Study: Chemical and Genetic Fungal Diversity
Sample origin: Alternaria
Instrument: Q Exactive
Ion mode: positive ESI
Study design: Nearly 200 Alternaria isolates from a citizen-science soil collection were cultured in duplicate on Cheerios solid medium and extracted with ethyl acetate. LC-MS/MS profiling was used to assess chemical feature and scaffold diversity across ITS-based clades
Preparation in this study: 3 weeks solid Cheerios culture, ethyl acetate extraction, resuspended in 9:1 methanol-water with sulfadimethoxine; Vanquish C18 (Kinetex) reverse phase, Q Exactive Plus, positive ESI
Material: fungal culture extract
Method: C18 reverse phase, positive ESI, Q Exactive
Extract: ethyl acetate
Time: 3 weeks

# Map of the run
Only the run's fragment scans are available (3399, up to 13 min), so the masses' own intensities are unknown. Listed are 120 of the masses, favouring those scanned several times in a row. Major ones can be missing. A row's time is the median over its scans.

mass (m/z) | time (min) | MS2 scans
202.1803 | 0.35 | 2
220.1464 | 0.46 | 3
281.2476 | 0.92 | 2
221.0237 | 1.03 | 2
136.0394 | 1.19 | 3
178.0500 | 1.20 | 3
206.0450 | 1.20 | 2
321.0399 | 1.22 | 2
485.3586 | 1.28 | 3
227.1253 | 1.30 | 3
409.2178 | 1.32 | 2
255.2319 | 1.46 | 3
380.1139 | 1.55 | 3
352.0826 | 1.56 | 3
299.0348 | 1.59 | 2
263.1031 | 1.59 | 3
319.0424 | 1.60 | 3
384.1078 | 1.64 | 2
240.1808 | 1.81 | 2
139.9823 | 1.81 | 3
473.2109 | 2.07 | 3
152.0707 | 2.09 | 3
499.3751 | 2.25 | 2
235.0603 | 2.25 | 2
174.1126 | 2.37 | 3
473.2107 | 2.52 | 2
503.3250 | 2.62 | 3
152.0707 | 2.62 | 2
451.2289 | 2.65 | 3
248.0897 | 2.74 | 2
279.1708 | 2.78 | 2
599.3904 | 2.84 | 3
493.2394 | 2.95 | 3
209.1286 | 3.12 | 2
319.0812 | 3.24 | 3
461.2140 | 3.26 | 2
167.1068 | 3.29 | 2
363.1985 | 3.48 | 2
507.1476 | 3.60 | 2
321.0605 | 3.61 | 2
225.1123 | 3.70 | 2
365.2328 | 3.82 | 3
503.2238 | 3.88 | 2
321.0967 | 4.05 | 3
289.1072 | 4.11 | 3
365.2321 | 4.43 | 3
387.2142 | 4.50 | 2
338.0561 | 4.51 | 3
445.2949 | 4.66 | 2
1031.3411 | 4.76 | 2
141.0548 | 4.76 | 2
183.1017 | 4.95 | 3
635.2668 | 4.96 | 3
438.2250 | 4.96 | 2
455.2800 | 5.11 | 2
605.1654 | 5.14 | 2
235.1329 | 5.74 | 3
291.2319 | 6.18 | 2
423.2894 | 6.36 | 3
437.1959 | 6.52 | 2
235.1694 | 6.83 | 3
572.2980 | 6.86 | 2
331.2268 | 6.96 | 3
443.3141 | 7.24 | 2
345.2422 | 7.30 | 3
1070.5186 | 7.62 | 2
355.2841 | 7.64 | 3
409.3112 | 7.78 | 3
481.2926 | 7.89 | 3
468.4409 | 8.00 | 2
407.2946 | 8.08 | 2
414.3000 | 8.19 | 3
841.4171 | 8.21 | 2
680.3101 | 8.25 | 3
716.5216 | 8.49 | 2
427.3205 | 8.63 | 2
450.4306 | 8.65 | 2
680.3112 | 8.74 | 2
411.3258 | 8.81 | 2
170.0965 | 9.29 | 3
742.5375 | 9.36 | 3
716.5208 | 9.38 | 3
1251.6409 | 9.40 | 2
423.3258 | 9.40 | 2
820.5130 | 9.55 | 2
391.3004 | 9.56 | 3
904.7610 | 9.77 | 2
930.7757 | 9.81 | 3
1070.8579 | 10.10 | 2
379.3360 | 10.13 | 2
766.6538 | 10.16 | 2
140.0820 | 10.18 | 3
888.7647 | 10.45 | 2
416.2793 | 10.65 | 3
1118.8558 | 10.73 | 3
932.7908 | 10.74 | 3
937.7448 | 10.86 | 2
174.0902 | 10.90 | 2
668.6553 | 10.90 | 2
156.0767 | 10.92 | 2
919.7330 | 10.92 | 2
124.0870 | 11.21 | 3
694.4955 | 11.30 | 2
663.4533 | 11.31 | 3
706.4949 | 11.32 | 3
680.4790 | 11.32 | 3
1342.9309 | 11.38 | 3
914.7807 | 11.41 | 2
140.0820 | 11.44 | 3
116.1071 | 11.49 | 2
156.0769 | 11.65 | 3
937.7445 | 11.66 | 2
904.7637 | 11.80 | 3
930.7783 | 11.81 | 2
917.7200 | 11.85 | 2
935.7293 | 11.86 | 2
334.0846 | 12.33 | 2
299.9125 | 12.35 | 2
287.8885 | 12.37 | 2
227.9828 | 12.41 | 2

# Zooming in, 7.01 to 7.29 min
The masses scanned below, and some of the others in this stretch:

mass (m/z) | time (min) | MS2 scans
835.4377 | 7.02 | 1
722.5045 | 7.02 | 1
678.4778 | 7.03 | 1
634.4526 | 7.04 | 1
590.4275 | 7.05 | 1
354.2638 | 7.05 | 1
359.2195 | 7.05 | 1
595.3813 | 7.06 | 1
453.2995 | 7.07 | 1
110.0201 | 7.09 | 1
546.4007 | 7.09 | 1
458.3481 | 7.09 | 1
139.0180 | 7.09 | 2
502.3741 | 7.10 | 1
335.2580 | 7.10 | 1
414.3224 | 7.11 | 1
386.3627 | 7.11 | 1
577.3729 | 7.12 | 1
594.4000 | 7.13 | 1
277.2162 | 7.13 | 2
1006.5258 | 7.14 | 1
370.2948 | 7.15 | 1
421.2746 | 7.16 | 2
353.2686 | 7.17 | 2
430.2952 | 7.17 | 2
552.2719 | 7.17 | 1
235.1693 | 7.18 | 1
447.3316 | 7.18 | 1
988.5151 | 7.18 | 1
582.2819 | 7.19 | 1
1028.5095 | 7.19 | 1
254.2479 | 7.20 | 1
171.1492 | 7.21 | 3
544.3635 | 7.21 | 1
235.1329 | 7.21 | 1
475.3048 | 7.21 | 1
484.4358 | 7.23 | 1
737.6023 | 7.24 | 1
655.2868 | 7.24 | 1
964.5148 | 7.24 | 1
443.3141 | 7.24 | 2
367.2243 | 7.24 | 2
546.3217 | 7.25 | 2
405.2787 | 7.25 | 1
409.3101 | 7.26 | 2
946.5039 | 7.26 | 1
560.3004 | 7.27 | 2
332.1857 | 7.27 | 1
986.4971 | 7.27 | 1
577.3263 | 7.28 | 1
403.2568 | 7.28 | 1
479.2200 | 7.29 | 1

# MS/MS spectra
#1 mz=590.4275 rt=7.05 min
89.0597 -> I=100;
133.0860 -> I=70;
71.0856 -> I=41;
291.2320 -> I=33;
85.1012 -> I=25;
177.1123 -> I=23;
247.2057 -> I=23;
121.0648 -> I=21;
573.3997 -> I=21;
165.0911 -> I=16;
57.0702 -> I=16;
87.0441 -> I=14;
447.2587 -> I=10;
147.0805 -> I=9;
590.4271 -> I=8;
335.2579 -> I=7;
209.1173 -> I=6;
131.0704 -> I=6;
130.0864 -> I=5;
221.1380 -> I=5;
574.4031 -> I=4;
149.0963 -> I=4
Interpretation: [M+NH4]+ of C31H56O9; a weak lead is CCCCCCCCCc1ccc(OCCOCCOCCOCCOCCOCCOCCOCCO)cc1 or something close to it. Likely class: Phenol ethers.
Assigned peaks: 57.0702: C4H9+ | 71.0856: C5H11+ | 85.1012: C6H13+ | 87.0441: C4H7O2+ | 121.0648: C8H9O+ | 131.0704: C6H11O3+ | 147.0805: C10H11O+ | 149.0963: C10H13O+ | 165.0911: C10H13O2+ | 209.1173: C12H17O3+ | 247.2057: C17H27O+ | 291.2320: C19H31O2+ | 447.2587: C22H39O9+ | 573.3997: C31H57O9+ (loss of NH3) | 590.4271: C31H60NO9+ precursor
Ranked candidates for C31H56O9 [M+NH4]+: CCCCCCCCCc1ccc(OCCOCCOCCOCCOCCOCCOCCOCCO)cc1, p=0.30 | CCCCCCC(C)(C)c1ccc(OCCOCCOCCOCCOCCOCCOCCOCCO)cc1, p=0.20 | none of these, p=0.50

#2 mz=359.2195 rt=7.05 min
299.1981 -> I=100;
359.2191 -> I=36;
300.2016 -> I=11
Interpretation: Ion C20H32NaO4+, likely [M+Na]+ of C20H32O4; structure open.
Assigned peaks: 299.1981: C18H28NaO2+ (loss of C2H4O2) | 359.2191: C20H32NaO4+ precursor
Ranked candidates for C20H32O4 [M+Na]+: 8-acetyloxyoctadeca-9,12,15-trienoic acid, CCC=CCC=CCC=CC(CCCCCCC(=O)O)OC(C)=O, p=0.16 | CC(=O)OC1(C)CCC2C3CCC(CC(=O)O)C(C)C3CCC21C, p=0.08 | 9-acetyloxyoctadeca-10,12,15-trienoic acid, CCC=CCC=CC=CC(CCCCCCCC(=O)O)OC(C)=O, p=0.08 | CC(=O)OC1CC(C)C2(CCCC(=O)O2)C2(C)CCCC(C)(C)C12, p=0.04 | none of these, p=0.64

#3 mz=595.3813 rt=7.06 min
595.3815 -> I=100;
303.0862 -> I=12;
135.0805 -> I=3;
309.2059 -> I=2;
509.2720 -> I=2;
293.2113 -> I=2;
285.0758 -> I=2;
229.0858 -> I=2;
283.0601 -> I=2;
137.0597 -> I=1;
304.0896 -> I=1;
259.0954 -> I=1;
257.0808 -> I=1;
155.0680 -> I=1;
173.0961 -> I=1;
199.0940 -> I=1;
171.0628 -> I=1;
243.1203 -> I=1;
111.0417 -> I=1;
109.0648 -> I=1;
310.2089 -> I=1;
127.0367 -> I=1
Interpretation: Appears at about the same time as scan 1, and the two masses fit one molecule, C31H56O9, as [M+NH4]+ there and [M+Na]+ here. So this ion is probably C31H56NaO9+.

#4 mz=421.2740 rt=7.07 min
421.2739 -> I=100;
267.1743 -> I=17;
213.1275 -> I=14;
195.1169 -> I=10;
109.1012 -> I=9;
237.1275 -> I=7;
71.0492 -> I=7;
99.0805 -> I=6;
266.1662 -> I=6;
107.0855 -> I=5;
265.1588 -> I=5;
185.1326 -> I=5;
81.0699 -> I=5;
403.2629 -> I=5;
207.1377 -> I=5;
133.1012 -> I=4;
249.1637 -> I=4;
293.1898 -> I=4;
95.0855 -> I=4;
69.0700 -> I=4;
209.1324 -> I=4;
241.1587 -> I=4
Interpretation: Ion formula probably C28H37O3+.
Assigned peaks: 69.0700: C5H9+ | 71.0492: C4H7O+ | 81.0699: C6H9+ | 95.0855: C7H11+ | 99.0805: C6H11O+ | 107.0855: C8H11+ | 109.1012: C8H13+ | 133.1012: C10H13+ | 185.1326: C14H17+ | 195.1169: C15H15+ | 207.1377: C13H19O2+ | 209.1324: C16H17+ | 213.1275: C15H17O+ | 237.1275: C17H17O+ | 241.1587: C17H21O+ | 249.1637: C19H21+ | 265.1588: C19H21O+ | 266.1662: C19H22O+• | 267.1743: C19H23O+ | 293.1898: C21H25O+ | 403.2629: C28H35O2+ (loss of H2O) | 421.2739: C28H37O3+ precursor

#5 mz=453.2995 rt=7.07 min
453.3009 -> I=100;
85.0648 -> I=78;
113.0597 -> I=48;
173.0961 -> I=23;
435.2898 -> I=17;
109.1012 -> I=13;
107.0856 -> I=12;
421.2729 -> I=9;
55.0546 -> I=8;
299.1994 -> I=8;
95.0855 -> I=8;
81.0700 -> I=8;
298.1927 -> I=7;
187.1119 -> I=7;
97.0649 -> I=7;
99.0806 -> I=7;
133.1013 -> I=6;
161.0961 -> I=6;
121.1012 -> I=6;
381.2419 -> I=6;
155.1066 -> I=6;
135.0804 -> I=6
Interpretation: Ion formula probably C29H41O4+.
Assigned peaks: 55.0546: C4H7+ | 81.0700: C6H9+ | 85.0648: C5H9O+ | 95.0855: C7H11+ | 97.0649: C6H9O+ | 99.0806: C6H11O+ | 107.0856: C8H11+ | 109.1012: C8H13+ | 113.0597: C6H9O2+ | 121.1012: C9H13+ | 133.1013: C10H13+ | 135.0804: C9H11O+ | 155.1066: C9H15O2+ | 161.0961: C11H13O+ | 173.0961: C12H13O+ | 187.1119: C13H15O+ | 381.2419: C25H33O3+ (loss of C4H8O) | 421.2729: C28H37O3+ (loss of CH4O) | 435.2898: C29H39O3+ (loss of H2O) | 453.3009: C29H41O4+ precursor

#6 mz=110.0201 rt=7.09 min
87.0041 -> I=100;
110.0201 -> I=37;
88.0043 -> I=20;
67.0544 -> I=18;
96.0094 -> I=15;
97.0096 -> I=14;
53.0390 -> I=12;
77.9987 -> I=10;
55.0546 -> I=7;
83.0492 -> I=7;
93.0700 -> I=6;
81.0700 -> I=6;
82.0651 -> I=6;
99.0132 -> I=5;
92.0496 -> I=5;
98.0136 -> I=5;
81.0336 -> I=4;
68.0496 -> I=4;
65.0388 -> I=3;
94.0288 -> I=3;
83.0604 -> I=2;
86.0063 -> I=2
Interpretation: Reads as inorganic or metal-containing ion. A better scan would help confirm this.

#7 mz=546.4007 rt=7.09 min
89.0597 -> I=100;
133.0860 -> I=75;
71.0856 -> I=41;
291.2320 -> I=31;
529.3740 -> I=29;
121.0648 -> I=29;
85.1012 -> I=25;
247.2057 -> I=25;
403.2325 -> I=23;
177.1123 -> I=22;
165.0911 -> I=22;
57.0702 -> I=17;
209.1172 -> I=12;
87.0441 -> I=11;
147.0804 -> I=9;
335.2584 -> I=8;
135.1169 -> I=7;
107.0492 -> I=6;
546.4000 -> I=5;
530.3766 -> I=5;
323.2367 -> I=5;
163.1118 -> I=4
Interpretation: [M+NH4]+ of C29H52O8; a weak lead is CCCCCCCCCc1ccc(OCCOCCOCCOCCOCCOCCOCCO)cc1 or something close to it. Likely class: Benzene and substituted derivatives.
Assigned peaks: 57.0702: C4H9+ | 71.0856: C5H11+ | 85.1012: C6H13+ | 87.0441: C4H7O2+ | 107.0492: C7H7O+ | 121.0648: C8H9O+ | 135.1169: C10H15+ | 147.0804: C10H11O+ | 165.0911: C10H13O2+ | 209.1172: C12H17O3+ | 247.2057: C17H27O+ | 291.2320: C19H31O2+ | 403.2325: C20H35O8+ | 529.3740: C29H53O8+ (loss of NH3) | 546.4000: C29H56NO8+ precursor
Ranked candidates for C29H52O8 [M+NH4]+: CCCCCCCCCc1ccc(OCCOCCOCCOCCOCCOCCOCCO)cc1, p=0.22 | CCCCCCC(C)(C)c1ccc(OCCOCCOCCOCCOCCOCCOCCO)cc1, p=0.18 | none of these, p=0.60

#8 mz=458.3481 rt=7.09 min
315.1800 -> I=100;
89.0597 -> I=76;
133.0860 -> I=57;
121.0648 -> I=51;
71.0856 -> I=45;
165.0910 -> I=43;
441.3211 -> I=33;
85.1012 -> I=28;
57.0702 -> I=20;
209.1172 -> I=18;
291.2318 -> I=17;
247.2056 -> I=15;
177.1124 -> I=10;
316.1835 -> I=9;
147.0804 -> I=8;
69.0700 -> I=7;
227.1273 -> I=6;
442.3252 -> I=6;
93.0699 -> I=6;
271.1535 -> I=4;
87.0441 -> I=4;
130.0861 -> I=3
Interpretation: Ion C25H48NO6+, likely [M+NH4]+ of C25H44O6; structure open. Likely class: Benzene and substituted derivatives.
Assigned peaks: 57.0702: C4H9+ | 69.0700: C5H9+ | 71.0856: C5H11+ | 85.1012: C6H13+ | 93.0699: C7H9+ | 121.0648: C8H9O+ | 147.0804: C10H11O+ | 165.0910: C10H13O2+ | 209.1172: C12H17O3+ | 227.1273: C12H19O4+ | 247.2056: C17H27O+ | 315.1800: C16H27O6+ | 441.3211: C25H45O6+ (loss of NH3)
Ranked candidates for C25H44O6 [M+NH4]+: CCCCCCC(C)(C)c1ccc(OCCOCCOCCOCCOCCO)cc1, p=0.28 | CCCCCCCCCc1ccc(OCCOCCOCCOCCOCCO)cc1, p=0.14 | none of these, p=0.58

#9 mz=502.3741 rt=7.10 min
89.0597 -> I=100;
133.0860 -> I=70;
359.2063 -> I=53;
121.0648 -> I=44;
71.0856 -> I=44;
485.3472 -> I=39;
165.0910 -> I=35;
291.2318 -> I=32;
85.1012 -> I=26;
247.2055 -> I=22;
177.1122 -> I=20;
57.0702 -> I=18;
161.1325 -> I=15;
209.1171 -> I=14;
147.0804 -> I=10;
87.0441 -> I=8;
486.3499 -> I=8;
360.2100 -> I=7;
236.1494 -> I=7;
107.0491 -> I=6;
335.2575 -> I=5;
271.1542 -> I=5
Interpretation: Ion C27H52NO7+, likely [M+NH4]+ of C27H48O7; structure open. Likely class: Benzene and substituted derivatives.
Assigned peaks: 57.0702: C4H9+ | 71.0856: C5H11+ | 85.1012: C6H13+ | 87.0441: C4H7O2+ | 107.0491: C7H7O+ | 121.0648: C8H9O+ | 147.0804: C10H11O+ | 161.1325: C12H17+ | 165.0910: C10H13O2+ | 209.1171: C12H17O3+ | 236.1494: C10H22NO5+ | 247.2055: C17H27O+ | 271.1542: C14H23O5+ | 359.2063: C18H31O7+ | 485.3472: C27H49O7+ (loss of NH3)
Ranked candidates for C27H48O7 [M+NH4]+: CCCCCCC(C)(C)c1ccc(OCCOCCOCCOCCOCCOCCO)cc1, p=0.21 | CCCCCCCCCc1ccc(OCCOCCOCCOCCOCCOCCO)cc1, p=0.14 | none of these, p=0.65

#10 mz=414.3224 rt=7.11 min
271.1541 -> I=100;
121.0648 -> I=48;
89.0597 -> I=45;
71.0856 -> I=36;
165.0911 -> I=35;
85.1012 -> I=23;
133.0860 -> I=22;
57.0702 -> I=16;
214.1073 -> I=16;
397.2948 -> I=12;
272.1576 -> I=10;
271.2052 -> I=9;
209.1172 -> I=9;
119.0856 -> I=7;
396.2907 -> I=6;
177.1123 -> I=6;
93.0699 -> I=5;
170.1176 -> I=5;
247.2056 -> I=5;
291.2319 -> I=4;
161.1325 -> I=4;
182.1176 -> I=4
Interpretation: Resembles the [M+NH4]+ spectrum of MG 18:3 (m/z 370.2952); the precursor differs by +C2H4O. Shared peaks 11, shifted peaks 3. Ion C23H44NO5+, neutral C23H40O5. The formula is firmer than the structure.
Assigned peaks: 57.0702: C4H9+ | 71.0856: C5H11+ | 85.1012: C6H13+ | 93.0699: C7H9+ | 121.0648: C8H9O+ | 165.0911: C10H13O2+ | 209.1172: C12H17O3+ | 271.1541: C14H23O5+

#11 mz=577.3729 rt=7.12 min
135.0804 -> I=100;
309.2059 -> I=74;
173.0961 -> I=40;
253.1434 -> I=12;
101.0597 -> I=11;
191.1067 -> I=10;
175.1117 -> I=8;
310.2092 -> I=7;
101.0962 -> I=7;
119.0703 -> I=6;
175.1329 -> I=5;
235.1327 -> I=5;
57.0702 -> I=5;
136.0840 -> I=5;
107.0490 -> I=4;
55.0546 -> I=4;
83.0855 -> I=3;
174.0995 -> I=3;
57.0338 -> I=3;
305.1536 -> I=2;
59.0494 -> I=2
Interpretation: Ion formula probably C33H53O8+.
Assigned peaks: 57.0702: C4H9+ | 101.0597: C5H9O2+ | 101.0962: C6H13O+ | 107.0490: C7H7O+ | 119.0703: C5H11O3+ | 135.0804: C9H11O+ | 173.0961: C12H13O+ | 175.1117: C12H15O+ | 175.1329: C9H19O3+ | 191.1067: C12H15O2+ | 235.1327: C14H19O3+ | 253.1434: C14H21O4+ | 309.2059: C18H29O4+

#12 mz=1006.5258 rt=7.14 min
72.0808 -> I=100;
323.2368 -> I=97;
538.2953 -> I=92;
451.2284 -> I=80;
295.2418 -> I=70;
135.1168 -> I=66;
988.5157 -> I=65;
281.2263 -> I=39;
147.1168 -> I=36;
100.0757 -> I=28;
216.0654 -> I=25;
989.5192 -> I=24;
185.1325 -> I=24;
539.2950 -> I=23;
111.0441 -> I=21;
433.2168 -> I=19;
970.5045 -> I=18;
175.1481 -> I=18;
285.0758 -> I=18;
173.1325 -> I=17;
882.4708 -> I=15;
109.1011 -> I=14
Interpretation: Precursor loses H2O to 988.5157, 2 H2O to 970.5045. Small ions: 173.1325 C13H17+, 147.1168 C11H15+, 135.1168 C10H15+, 111.0441 C6H7O2+, 109.1011 C8H13+, 100.0757 C5H10NO+, 72.0808 C4H10N+.

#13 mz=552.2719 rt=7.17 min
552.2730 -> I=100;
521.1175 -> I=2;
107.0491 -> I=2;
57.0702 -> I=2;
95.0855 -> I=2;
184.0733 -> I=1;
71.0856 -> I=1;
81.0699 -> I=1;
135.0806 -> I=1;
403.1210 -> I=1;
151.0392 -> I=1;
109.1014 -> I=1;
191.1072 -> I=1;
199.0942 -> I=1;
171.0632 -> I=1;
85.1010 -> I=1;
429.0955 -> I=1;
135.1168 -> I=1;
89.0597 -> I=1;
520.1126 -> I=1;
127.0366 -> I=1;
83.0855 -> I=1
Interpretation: Small ions: 135.1168 C10H15+, 135.0806 C9H11O+, 109.1014 C8H13+, 107.0491 C7H7O+, 95.0855 C7H11+, 89.0597 C4H9O2+, 85.1010 C6H13+, 83.0855 C6H11+, 81.0699 C6H9+, 71.0856 C5H11+, 57.0702 C4H9+.

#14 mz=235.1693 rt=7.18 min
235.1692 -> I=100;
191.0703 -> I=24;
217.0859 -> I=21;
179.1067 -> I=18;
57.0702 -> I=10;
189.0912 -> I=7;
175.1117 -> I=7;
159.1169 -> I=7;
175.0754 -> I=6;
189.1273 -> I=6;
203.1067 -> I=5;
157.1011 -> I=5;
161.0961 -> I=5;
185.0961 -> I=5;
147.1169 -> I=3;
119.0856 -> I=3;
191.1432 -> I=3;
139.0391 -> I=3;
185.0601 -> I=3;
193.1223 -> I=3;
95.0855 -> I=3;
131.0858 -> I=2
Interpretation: Ion C15H23O2+, likely [M+H]+ of C15H22O2; structure open.

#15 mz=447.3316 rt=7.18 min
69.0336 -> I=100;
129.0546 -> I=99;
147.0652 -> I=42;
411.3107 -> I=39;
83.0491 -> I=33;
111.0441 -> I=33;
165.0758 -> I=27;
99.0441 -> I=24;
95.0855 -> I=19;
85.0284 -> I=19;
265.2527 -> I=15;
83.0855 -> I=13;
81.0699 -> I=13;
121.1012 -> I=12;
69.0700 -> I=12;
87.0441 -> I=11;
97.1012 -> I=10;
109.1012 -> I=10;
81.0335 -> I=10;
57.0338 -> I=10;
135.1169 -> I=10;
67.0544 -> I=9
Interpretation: Ion C24H47O7+, likely [M+H]+ of C24H46O7; structure open. Likely class: Fatty Acyls.
Assigned peaks: 57.0338: C3H5O+ | 67.0544: C5H7+ | 69.0336: C4H5O+ | 69.0700: C5H9+ | 81.0335: C5H5O+ | 81.0699: C6H9+ | 83.0491: C5H7O+ | 83.0855: C6H11+ | 85.0284: C4H5O2+ | 87.0441: C4H7O2+ | 95.0855: C7H11+ | 97.1012: C7H13+ | 99.0441: C5H7O2+ | 109.1012: C8H13+ | 111.0441: C6H7O2+ | 121.1012: C9H13+ | 129.0546: C6H9O3+ | 135.1169: C10H15+ | 147.0652: C6H11O4+ | 165.0758: C6H13O5+ | 265.2527: C18H33O+ | 411.3107: C24H43O5+ (loss of 2 H2O)

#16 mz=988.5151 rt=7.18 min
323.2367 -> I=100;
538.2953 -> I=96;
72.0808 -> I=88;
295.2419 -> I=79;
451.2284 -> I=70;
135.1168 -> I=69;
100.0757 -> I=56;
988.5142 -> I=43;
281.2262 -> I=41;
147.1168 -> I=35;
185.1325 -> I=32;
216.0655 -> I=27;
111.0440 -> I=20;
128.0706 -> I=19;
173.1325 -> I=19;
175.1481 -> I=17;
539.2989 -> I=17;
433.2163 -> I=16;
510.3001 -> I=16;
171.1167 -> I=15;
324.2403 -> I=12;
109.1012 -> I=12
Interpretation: Small ions: 173.1325 C13H17+, 171.1167 C13H15+, 147.1168 C11H15+, 135.1168 C10H15+, 128.0706 C6H10NO2+, 111.0440 C6H7O2+, 109.1012 C8H13+, 100.0757 C5H10NO+, 72.0808 C4H10N+.

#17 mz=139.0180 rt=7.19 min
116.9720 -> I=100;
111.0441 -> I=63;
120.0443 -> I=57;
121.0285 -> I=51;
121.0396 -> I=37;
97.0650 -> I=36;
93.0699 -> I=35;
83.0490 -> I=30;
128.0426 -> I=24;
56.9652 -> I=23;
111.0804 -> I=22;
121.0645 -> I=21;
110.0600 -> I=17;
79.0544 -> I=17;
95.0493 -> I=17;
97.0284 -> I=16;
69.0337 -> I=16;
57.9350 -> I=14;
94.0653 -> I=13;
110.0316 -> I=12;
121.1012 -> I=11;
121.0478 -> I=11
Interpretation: No annotation.

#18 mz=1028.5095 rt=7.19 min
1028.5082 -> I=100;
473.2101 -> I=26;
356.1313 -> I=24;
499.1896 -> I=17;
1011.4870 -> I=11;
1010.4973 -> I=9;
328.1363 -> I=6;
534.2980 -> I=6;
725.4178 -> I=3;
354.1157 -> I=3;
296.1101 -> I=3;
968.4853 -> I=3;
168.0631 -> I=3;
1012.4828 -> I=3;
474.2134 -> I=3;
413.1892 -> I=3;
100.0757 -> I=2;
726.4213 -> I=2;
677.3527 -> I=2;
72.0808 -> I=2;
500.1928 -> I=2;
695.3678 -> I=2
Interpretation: Precursor loses H2O to 1010.4973. Small ions: 100.0757 C5H10NO+, 72.0808 C4H10N+.

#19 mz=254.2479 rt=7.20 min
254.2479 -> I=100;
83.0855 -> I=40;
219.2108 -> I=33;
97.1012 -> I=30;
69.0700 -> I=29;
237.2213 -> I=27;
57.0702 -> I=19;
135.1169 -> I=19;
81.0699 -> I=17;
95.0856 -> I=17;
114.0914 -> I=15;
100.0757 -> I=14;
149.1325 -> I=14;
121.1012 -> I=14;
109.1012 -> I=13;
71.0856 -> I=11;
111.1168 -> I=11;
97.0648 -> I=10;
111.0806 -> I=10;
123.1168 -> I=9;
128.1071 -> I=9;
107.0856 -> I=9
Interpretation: Ion C16H32NO+, likely [M+H]+ of C16H31NO; structure open. Likely class: Fatty Acyls.
Assigned peaks: 57.0702: C4H9+ | 69.0700: C5H9+ | 71.0856: C5H11+ | 81.0699: C6H9+ | 83.0855: C6H11+ | 95.0856: C7H11+ | 97.0648: C6H9O+ | 97.1012: C7H13+ | 100.0757: C5H10NO+ | 107.0856: C8H11+ | 109.1012: C8H13+ | 111.0806: C7H11O+ | 111.1168: C8H15+ | 114.0914: C6H12NO+ | 121.1012: C9H13+ | 123.1168: C9H15+ | 128.1071: C7H14NO+ | 135.1169: C10H15+ | 219.2108: C16H27+ (loss of H2O + NH3) | 237.2213: C16H29O+ (loss of NH3) | 254.2479: C16H32NO+ precursor

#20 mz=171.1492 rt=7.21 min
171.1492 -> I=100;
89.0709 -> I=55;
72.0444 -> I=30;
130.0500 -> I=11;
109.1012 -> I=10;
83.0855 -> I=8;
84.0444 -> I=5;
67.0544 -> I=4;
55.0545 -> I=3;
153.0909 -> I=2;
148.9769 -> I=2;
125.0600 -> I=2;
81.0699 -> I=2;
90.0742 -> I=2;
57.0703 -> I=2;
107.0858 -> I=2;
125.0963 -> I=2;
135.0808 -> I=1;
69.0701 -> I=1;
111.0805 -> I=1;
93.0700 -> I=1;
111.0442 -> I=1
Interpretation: Ion C9H19N2O+, likely [M+H]+ of C9H18N2O; structure open.
Assigned peaks: 55.0545: C4H7+ | 67.0544: C5H7+ | 72.0444: C3H6NO+ (loss of C6H13N) | 83.0855: C6H11+ (loss of C3H8N2O) | 84.0444: C4H6NO+ (loss of C5H13N) | 89.0709: C3H9N2O+ (loss of C6H10) | 109.1012: C8H13+ (loss of CH6N2O) | 171.1492: C9H19N2O+ precursor
Ranked candidates for C9H18N2O [M+H]+: 3-Cyclohexyl-1,1-dimethylurea, CN(C)C(=O)NC1CCCCC1, p=0.14 | none of these, p=0.86

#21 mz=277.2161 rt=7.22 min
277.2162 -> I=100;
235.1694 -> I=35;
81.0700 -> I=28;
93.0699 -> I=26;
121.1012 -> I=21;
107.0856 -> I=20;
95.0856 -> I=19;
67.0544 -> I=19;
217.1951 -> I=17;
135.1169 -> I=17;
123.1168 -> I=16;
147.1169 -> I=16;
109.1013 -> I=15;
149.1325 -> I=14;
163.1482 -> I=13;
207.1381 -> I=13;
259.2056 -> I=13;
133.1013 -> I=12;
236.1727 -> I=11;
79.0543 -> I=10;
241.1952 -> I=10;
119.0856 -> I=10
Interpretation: Ion formula C18H29O2+; adduct and structure open. Likely class: Fatty Acyls.
Assigned peaks: 67.0544: C5H7+ | 79.0543: C6H7+ | 81.0700: C6H9+ | 93.0699: C7H9+ | 95.0856: C7H11+ | 107.0856: C8H11+ | 109.1013: C8H13+ | 119.0856: C9H11+ | 121.1012: C9H13+ | 123.1168: C9H15+ | 133.1013: C10H13+ | 135.1169: C10H15+ | 147.1169: C11H15+ | 149.1325: C11H17+ | 163.1482: C12H19+ | 207.1381: C13H19O2+ (loss of C5H10) | 217.1951: C16H25+ (loss of C2H4O2) | 235.1694: C15H23O2+ (loss of C3H6) | 241.1952: C18H25+ (loss of 2 H2O) | 259.2056: C18H27O+ (loss of H2O) | 277.2162: C18H29O2+ precursor

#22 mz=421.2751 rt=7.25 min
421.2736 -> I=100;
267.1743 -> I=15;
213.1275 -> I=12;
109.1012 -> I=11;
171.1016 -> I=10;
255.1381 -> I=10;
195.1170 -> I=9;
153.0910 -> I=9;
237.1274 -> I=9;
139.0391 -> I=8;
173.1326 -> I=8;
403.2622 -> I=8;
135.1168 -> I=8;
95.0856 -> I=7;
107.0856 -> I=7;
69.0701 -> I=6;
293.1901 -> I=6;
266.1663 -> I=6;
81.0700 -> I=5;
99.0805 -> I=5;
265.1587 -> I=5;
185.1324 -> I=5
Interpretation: Ion formula probably C28H37O3+. A better scan would help confirm this.
Assigned peaks: 69.0701: C5H9+ | 81.0700: C6H9+ | 95.0856: C7H11+ | 99.0805: C6H11O+ | 107.0856: C8H11+ | 109.1012: C8H13+ | 135.1168: C10H15+ | 139.0391: C7H7O3+ | 153.0910: C9H13O2+ | 171.1016: C9H15O3+ | 173.1326: C13H17+ | 185.1324: C14H17+ | 195.1170: C15H15+ | 213.1275: C15H17O+ | 237.1274: C17H17O+ | 255.1381: C17H19O2+ | 265.1587: C19H21O+ | 266.1663: C19H22O+• | 267.1743: C19H23O+ | 293.1901: C21H25O+ | 403.2622: C28H35O2+ (loss of H2O) | 421.2736: C28H37O3+ precursor

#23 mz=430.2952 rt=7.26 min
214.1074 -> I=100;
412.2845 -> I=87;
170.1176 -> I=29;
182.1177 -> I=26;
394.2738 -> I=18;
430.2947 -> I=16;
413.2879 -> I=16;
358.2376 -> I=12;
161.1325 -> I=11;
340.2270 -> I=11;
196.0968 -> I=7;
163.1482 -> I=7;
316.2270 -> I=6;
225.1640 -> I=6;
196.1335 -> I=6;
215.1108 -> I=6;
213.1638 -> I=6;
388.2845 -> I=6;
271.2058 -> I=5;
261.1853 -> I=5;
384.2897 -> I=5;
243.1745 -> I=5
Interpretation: [M+H]+ of C26H39NO4; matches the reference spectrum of CCC(C)c1c(O)c(C(=O)C2C3C(C)CC(C)CC3C=CC2C2(C)OC2C)c(O)n1C.
Assigned peaks: 161.1325: C12H17+ | 163.1482: C12H19+ | 170.1176: C9H16NO2+ (*c1c(O)c(C(C)CC)n(C)c1O) | 182.1177: C10H16NO2+ | 196.0968: C10H14NO3+ (*C(=O)c1c(O)c(C(C)CC)n(C)c1O) | 196.1335: C11H18NO2+ | 213.1638: C16H21+ | 214.1074: C10H16NO4+ | 225.1640: C17H21+ | 243.1745: C17H23O+ | 261.1853: C17H25O2+ (*C(=O)C1C2C(C)CC(C)CC2C=CC1C1(C)OC1C) | 316.2270: C20H30NO2+ | 340.2270: C22H30NO2+ (loss of C4H10O2) | 358.2376: C22H32NO3+ (*C1C=CC2CC(C)CC(C)C2C1C(=O)c1c(O)c(C(C)CC)n(C)c1O) | 384.2897: C25H38NO2+ (loss of CH2O2) | 388.2845: C24H38NO3+ (loss of C2H2O) | 394.2738: C26H36NO2+ (loss of 2 H2O) | 412.2845: C26H38NO3+ (loss of H2O) | 430.2947: C26H40NO4+ precursor

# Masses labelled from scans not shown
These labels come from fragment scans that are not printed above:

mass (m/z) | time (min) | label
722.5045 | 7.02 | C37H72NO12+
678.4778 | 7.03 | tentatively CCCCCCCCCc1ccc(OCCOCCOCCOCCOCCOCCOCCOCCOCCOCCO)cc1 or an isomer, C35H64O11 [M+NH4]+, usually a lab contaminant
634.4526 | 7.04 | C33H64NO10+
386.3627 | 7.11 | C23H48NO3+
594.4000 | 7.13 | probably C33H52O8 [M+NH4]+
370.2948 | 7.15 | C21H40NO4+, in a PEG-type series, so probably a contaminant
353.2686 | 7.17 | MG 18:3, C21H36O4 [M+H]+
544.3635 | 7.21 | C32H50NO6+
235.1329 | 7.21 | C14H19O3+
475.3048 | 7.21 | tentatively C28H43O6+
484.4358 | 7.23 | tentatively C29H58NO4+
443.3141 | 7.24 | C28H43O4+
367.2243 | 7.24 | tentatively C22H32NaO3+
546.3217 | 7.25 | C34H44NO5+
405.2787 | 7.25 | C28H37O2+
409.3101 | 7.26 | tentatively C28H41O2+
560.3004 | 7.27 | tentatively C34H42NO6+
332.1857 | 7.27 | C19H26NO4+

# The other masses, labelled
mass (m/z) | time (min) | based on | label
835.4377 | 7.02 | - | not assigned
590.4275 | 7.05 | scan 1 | tentatively CCCCCCCCCc1ccc(OCCOCCOCCOCCOCCOCCOCCOCCO)cc1 or an isomer, C31H56O9 [M+NH4]+, usually a lab contaminant
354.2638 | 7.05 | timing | probably [M+NH4]+ of the molecule that gives 359.2195 (C20H32O4)
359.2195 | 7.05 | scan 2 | probably C20H32O4 [M+Na]+
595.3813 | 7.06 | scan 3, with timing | probably [M+Na]+ of the molecule that gives 590.4275 (tentatively CCCCCCCCCc1ccc(OCCOCCOCCOCCOCCOCCOCCOCCO)cc1 or an isomer), usually a lab contaminant
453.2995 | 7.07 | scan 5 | tentatively C29H41O4+
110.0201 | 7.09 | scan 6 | probably an inorganic or metal-containing ion
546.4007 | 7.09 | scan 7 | tentatively CCCCCCCCCc1ccc(OCCOCCOCCOCCOCCOCCOCCO)cc1 or an isomer, C29H52O8 [M+NH4]+, usually a lab contaminant
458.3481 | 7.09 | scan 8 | probably C25H44O6 [M+NH4]+, in a PEG-type series, so probably a contaminant
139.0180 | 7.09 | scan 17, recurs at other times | not assigned (perhaps background, or a peak's tail)
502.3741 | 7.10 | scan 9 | probably C27H48O7 [M+NH4]+, in a PEG-type series, so probably a contaminant
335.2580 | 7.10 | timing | probably [M+H-H2O]+ of the molecule that gives 353.2686 (MG 18:3)
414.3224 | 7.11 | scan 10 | probably C23H40O5 [M+NH4]+, in a PEG-type series, so probably a contaminant
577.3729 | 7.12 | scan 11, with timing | probably [M+H]+ of the molecule that gives 594.4000 (C33H52O8)
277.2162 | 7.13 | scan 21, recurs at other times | C18H29O2+ (perhaps background, or a peak's tail)
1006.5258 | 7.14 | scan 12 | not assigned
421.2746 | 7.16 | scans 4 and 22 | tentatively C28H37O3+
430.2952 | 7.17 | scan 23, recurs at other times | putatively CCC(C)c1c(O)c(C(=O)C2C3C(C)CC(C)CC3C=CC2C2(C)OC2C)c(O)n1C, C26H39NO4 [M+H]+ (perhaps background, or a peak's tail)
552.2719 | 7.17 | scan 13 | not assigned
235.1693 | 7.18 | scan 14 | probably C15H22O2 [M+H]+
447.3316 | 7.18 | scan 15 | probably C24H46O7 [M+H]+
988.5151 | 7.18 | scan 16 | not assigned
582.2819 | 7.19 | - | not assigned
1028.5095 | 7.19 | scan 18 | not assigned
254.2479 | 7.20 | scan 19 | probably C16H31NO [M+H]+
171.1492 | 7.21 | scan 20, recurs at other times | probably C9H18N2O [M+H]+ (perhaps background, or a peak's tail)
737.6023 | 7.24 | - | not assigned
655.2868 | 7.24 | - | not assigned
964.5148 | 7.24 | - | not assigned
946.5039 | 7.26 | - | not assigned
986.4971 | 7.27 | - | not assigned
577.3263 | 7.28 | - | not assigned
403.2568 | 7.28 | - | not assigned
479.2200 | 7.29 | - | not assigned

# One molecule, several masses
- At 7.05 min, 2 masses probably come from one molecule, tentatively CCCCCCCCCc1ccc(OCCOCCOCCOCCOCCOCCOCCOCCO)cc1 or an isomer (C31H56O9), usually a lab contaminant: 590.4275 [M+NH4]+ and 595.3813 [M+Na]+.
- At 7.05 min, 2 masses probably come from one molecule, C20H32O4: 359.2195 [M+Na]+ and 354.2638 [M+NH4]+.
- At 7.13 min, 2 masses probably come from one molecule, C33H52O8: 594.4000 [M+NH4]+ and 577.3729 [M+H]+.
- At 7.17 min, 2 masses probably come from one molecule, MG 18:3 (C21H36O4): 353.2686 [M+H]+ and 335.2580 [M+H-H2O]+.